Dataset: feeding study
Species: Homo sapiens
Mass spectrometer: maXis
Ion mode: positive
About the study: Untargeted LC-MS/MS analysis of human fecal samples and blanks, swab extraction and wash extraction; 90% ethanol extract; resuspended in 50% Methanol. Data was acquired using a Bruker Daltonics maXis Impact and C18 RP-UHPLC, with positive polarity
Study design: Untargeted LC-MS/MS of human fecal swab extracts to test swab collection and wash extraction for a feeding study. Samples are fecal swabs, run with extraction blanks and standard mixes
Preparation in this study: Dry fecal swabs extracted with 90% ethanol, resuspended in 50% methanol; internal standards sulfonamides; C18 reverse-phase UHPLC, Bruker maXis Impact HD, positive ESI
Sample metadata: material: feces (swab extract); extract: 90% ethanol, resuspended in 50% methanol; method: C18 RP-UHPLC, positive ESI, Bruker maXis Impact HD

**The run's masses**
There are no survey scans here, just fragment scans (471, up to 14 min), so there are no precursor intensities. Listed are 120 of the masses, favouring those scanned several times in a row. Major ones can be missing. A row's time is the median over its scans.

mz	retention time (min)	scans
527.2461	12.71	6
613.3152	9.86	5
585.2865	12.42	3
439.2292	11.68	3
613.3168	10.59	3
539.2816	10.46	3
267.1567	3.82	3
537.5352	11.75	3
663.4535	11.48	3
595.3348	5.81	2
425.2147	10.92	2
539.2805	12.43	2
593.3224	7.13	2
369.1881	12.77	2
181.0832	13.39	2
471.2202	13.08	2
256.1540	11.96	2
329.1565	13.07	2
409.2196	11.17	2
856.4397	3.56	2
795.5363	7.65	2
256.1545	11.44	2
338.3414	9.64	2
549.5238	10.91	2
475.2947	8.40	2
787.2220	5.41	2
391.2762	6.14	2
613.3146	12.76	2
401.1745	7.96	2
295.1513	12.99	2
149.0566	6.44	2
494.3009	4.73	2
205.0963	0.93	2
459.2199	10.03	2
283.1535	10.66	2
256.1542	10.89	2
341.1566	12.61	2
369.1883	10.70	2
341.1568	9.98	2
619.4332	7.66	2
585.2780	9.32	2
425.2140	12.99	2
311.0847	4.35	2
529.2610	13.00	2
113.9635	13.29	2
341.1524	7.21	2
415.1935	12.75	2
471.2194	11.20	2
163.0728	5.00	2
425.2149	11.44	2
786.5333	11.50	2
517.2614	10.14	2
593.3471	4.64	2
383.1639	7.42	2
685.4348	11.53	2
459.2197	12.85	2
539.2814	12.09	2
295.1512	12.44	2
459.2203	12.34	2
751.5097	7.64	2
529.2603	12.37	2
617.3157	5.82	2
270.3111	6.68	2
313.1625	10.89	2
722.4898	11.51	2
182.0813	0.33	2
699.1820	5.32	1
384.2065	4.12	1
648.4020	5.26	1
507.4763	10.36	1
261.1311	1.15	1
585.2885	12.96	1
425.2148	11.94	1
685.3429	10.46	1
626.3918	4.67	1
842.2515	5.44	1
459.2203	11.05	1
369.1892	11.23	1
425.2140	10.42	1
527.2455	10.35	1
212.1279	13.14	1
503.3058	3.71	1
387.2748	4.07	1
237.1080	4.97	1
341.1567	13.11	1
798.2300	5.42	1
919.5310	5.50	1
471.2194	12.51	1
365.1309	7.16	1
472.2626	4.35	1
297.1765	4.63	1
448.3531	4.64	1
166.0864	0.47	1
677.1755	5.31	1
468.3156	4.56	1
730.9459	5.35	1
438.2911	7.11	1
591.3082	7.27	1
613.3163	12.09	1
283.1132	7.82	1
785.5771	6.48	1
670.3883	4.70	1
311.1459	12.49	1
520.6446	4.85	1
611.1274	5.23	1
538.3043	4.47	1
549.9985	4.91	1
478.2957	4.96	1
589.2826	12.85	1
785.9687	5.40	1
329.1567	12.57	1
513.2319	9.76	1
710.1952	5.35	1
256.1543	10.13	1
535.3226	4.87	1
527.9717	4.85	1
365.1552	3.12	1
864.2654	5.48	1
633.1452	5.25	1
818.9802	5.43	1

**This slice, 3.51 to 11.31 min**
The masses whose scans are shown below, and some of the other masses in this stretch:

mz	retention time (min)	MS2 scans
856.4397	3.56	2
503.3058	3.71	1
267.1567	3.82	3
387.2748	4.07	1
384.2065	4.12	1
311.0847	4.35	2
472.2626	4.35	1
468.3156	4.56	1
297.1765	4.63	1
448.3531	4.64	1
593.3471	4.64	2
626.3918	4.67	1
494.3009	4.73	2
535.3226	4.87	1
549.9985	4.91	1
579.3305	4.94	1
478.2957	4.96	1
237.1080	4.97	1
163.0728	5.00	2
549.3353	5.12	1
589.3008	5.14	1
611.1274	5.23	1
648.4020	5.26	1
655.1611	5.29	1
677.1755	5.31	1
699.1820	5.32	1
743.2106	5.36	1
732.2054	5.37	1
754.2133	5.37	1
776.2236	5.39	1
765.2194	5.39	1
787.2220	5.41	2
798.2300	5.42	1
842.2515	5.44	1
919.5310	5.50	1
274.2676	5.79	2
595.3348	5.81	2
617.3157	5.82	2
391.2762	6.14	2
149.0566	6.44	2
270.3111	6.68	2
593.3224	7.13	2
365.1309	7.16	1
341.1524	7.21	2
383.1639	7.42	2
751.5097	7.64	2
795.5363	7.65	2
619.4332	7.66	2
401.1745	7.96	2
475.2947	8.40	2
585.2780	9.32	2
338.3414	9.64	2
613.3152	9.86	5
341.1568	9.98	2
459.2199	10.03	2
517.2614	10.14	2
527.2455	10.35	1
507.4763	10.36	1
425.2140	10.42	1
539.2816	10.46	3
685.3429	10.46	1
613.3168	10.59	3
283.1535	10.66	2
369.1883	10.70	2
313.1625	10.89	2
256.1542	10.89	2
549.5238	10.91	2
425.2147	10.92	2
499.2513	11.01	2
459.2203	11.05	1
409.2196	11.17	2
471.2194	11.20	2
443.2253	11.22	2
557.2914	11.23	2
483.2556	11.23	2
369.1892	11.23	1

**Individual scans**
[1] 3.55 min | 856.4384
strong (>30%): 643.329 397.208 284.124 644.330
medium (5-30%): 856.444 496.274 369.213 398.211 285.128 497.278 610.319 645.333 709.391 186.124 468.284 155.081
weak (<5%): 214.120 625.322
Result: Ion C37H62N9O14+, likely [M+H]+ of C37H61N9O14; structure open. Estimated probability 0.85. Class: Carboxylic acids and derivatives.
Possible structures for C37H61N9O14 [M+H]+ (probability):
- 7% CCC(C)C(NC(=O)C(CCC(=O)O)NC(=O)CNC(=O)C1CCCN1C(=O)C(NC(=O)C(N)CC(N)=O)C(C)C)C(=O)NC(C(=O)NC(CCC(=O)O)C(=O)O)C(C)C (in silico)
- 4% CC(C)CC(NC(=O)C(CCC(=O)O)NC(=O)CNC(=O)C1CCCN1C(=O)C(NC(=O)C(N)CC(N)=O)C(C)C)C(=O)NC(C(=O)NC(CCC(=O)O)C(=O)O)C(C)C (in silico)
- 89% other
Fragment ions:
- 856.444: C37H62N9O14+ (precursor)
- 186.124: C8H16N3O2+
- 155.081: C7H11N2O2+

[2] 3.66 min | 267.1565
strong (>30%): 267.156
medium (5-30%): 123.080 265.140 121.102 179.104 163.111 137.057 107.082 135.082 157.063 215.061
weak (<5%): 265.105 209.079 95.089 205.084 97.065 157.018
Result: Ion formula probably C15H23O4+. This scan alone may not settle the call.

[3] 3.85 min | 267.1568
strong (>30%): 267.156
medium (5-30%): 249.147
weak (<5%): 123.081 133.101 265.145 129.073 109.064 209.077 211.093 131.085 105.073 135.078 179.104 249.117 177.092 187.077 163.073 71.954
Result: Ion formula probably C15H23O4+. This scan alone may not settle the call. Estimated probability 0.90.
Fragment ions:
- 267.156: C15H23O4+ (precursor)
- 249.147: C15H21O3+ (H2O lost)
- 187.077: C12H11O2+
- 177.092: C11H13O2+ (C4H10O2 lost)
- 133.101: C10H13+
- 131.085: C10H11+
- 109.064: C7H9O+

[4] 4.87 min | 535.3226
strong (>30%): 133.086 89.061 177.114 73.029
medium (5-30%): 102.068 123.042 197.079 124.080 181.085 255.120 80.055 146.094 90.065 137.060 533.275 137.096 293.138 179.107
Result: Low-mass fragments fit 89.061 C4H9O2+, 73.029 C3H5O2+. Commonly read as 89.061 (polyethylene glycol unit), though other structures fit.

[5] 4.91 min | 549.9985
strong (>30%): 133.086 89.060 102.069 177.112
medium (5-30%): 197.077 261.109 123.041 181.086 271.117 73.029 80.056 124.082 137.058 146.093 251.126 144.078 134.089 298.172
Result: Low-mass fragments fit 89.060 C4H9O2+, 73.029 C3H5O2+. Commonly read as 89.060 (polyethylene glycol unit), though other structures fit.

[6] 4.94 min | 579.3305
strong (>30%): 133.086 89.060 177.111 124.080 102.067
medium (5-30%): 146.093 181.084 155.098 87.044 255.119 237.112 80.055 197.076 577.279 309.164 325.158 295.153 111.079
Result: Low-mass fragments fit 89.060 C4H9O2+, 87.044 C4H7O2+. Commonly read as 89.060 (polyethylene glycol unit), though other structures fit.

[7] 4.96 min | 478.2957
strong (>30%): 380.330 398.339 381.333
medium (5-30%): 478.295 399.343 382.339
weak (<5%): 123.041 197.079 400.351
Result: Ion formula probably C27H44NO4S+. Estimated probability 0.63. Class: Steroids and steroid derivatives.
Fragment ions:
- 478.295: C27H44NO4S+ (precursor)
- 398.339: C27H44NO+ (SO3 lost)
- 380.330: C27H42N+ (H2O4S lost)

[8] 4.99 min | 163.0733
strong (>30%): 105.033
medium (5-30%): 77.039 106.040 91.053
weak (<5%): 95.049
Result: No confident match or formula.

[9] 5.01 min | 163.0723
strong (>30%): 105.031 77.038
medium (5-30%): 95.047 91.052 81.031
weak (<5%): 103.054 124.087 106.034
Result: No annotation.

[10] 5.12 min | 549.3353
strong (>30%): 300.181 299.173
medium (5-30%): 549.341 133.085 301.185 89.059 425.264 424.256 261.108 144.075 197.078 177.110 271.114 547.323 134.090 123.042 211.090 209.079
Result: Low-mass fragments fit 144.075 C5H10N3O2+, 89.059 C4H9O2+. Commonly read as 89.059 (polyethylene glycol unit), though other structures fit.

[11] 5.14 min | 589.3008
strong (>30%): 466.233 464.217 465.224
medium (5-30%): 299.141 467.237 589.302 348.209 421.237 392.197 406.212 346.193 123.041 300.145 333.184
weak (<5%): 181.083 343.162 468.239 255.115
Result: Ion C33H41N4O6+, likely [M+H]+ of C33H40N4O6; structure open. Estimated probability 0.84. Class: Tetrapyrroles and derivatives.
Possible structures for C33H40N4O6 [M+H]+ (probability):
- 13% CC=C1C(=CC2=NC(=Cc3[nH]c(CC4NC(=O)C(CC)=C4C)c(C)c3CCC(=O)O)C(CCC(=O)O)=C2C)NC(=O)C1C (in silico)
- 87% other
Fragment ions:
- 589.302: C33H41N4O6+ (precursor)
- 466.233: C26H32N3O5+
- 465.224: C28H33O6+
- 348.209: C22H26N3O+
- 346.193: C22H24N3O+

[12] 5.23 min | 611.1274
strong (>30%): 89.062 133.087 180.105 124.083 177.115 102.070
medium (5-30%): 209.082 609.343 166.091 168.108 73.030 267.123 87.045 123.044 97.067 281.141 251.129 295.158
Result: Low-mass fragments fit 87.045 C4H7O2+, 73.030 C3H5O2+.

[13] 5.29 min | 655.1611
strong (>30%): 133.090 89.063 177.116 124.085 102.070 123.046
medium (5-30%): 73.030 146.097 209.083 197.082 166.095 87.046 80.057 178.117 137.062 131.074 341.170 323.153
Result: Low-mass fragments fit 146.097 C10H12N+, 73.030 C3H5O2+.

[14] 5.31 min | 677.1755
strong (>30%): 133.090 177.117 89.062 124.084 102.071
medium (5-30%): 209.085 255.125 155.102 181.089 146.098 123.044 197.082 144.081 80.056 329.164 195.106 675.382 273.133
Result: Low-mass fragments fit 144.081 C10H10N+.

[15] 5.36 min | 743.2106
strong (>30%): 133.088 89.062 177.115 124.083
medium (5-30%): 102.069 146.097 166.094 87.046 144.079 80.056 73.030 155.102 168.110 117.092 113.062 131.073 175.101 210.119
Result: Low-mass fragments fit 117.092 C6H13O2+, 73.030 C3H5O2+.

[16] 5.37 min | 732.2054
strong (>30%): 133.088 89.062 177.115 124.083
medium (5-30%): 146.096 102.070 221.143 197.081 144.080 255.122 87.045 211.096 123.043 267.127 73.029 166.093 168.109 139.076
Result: Low-mass fragments fit 87.045 C4H7O2+, 73.029 C3H5O2+.

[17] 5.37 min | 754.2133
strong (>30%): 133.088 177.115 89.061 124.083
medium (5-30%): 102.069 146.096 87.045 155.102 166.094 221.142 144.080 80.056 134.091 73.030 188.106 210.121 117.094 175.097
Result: Low-mass fragments fit 87.045 C4H7O2+, 73.030 C3H5O2+.

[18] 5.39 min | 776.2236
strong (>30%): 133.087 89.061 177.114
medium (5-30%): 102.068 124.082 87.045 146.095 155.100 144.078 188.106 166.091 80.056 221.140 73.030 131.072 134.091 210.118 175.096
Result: Low-mass fragments fit 89.061 C4H9O2+, 87.045 C4H7O2+. Commonly read as 89.061 (polyethylene glycol unit), though other structures fit.

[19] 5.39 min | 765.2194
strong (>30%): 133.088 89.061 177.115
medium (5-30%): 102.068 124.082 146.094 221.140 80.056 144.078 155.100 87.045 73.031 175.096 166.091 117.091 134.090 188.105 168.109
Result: Low-mass fragments fit 89.061 C4H9O2+, 87.045 C4H7O2+. Commonly read as 89.061 (polyethylene glycol unit), though other structures fit.

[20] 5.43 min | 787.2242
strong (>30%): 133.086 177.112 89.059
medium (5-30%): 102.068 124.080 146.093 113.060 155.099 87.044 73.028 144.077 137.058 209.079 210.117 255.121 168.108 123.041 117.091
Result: Low-mass fragments fit 89.059 C4H9O2+, 87.044 C4H7O2+, 73.028 C3H5O2+. Commonly read as 89.059 (polyethylene glycol unit), though other structures fit.

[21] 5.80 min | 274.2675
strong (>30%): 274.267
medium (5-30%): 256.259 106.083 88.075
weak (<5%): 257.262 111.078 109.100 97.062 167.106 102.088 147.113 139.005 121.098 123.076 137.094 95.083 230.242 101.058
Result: Mass differences fit H2O to 256.259.

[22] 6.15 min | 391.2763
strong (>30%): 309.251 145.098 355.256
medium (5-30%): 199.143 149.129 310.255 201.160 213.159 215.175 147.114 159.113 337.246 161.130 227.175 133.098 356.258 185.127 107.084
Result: Formula candidates: C19H39N2O6+, score 0.15. Mass differences fit 2 H2O to 355.256, 3 H2O to 337.246.

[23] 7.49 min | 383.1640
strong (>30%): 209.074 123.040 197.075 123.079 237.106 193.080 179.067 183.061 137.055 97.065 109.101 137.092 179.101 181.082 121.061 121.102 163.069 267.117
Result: Low-mass fragments fit 121.102 C9H13+, 109.101 C8H13+.

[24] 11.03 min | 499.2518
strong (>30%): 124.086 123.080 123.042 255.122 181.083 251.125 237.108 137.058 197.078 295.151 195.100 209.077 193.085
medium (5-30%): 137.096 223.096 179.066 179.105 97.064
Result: Ion formula probably C23H40NaO10+. Estimated probability 0.56.
Fragment ions:
- 251.125: C12H20NaO4+
- 137.096: C9H13O+
- 97.064: C6H9O+

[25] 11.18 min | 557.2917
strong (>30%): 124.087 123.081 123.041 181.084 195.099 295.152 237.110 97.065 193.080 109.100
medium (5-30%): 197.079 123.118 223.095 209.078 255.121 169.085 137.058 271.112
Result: Low-mass fragments fit 123.118 C9H15+.

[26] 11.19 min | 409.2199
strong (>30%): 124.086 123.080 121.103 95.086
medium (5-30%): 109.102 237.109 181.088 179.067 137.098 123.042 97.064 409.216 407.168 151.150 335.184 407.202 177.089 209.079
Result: Ion formula probably C20H34NaO7+. The call may need more than this one scan. Estimated probability 0.67.
Fragment ions:
- 409.216: C20H34NaO7+ (precursor)
- 177.089: C9H14NaO2+
- 151.150: C11H19+
- 121.103: C9H13+
- 109.102: C8H13+
- 97.064: C6H9O+
- 95.086: C7H11+

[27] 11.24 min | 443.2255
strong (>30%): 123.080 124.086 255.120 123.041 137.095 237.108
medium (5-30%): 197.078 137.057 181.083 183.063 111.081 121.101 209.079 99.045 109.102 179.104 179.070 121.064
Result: Formula candidates: C20H36NaO9+, score 0.14. Low-mass fragments fit 109.102 C8H13+.

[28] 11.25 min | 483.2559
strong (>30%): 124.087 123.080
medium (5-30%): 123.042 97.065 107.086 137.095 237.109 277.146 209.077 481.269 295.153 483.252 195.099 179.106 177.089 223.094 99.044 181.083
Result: Unassigned.

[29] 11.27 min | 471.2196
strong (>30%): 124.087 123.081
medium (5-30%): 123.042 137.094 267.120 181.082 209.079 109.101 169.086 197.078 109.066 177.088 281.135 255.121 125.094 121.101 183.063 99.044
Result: Formula candidates: C21H36NaO10+, score 0.13. Low-mass fragments fit 109.066 C7H9O+.

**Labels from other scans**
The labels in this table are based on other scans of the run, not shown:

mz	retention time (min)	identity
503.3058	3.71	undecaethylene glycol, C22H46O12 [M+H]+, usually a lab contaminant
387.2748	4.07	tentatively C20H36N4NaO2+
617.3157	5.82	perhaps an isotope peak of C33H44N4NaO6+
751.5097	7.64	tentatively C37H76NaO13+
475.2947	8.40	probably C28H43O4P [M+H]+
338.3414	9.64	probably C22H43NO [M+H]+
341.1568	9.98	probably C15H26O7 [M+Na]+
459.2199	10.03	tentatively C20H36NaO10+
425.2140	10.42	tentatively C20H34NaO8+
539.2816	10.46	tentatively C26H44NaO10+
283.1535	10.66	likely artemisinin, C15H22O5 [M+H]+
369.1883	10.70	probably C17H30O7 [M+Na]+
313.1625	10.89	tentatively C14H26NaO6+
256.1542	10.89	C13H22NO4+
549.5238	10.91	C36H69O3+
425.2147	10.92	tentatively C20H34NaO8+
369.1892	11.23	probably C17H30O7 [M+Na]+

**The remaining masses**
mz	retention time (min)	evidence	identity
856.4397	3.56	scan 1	probably C37H61N9O14 [M+H]+
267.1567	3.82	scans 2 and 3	tentatively C15H23O4+
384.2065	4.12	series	likely a PEG-type polymer or detergent, one of a series with steps of C2H4O
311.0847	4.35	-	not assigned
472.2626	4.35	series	likely a PEG-type polymer or detergent, one of a series with steps of C2H4O
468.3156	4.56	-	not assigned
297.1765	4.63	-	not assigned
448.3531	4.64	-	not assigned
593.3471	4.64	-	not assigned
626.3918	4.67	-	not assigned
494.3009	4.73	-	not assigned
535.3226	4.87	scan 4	not assigned
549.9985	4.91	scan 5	not assigned
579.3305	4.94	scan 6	not assigned
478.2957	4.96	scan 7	tentatively C27H44NO4S+
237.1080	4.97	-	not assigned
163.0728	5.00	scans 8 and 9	not assigned
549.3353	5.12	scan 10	not assigned
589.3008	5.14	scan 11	probably C33H40N4O6 [M+H]+
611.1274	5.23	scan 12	not assigned
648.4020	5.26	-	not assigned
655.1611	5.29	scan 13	not assigned
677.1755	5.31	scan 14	not assigned
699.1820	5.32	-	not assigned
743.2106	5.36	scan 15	not assigned
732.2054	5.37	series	likely a PEG-type polymer or detergent, one of a series with steps of C2H4O
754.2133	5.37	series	likely a PEG-type polymer or detergent, one of a series with steps of C2H4O
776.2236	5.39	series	likely a PEG-type polymer or detergent, one of a series with steps of C2H4O
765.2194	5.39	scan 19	not assigned
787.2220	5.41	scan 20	not assigned
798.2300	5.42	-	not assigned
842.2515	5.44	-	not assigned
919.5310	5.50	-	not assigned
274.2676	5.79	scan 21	not assigned
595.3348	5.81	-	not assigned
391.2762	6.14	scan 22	not assigned
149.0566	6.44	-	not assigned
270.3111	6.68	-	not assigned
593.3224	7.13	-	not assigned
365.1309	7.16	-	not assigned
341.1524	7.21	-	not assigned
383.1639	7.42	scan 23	not assigned
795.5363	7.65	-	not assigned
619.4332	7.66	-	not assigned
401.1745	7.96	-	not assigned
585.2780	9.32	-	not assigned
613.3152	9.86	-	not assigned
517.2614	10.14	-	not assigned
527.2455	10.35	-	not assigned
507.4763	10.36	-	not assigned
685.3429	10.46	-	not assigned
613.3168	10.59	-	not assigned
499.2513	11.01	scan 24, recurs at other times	tentatively C23H40NaO10+ (perhaps background, or a peak's tail)
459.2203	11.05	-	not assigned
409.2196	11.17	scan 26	tentatively C20H34NaO7+
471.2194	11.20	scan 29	not assigned
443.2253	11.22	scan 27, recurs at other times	not assigned (perhaps background, or a peak's tail)
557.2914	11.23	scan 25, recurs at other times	not assigned (perhaps background, or a peak's tail)
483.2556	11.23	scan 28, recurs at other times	not assigned (perhaps background, or a peak's tail)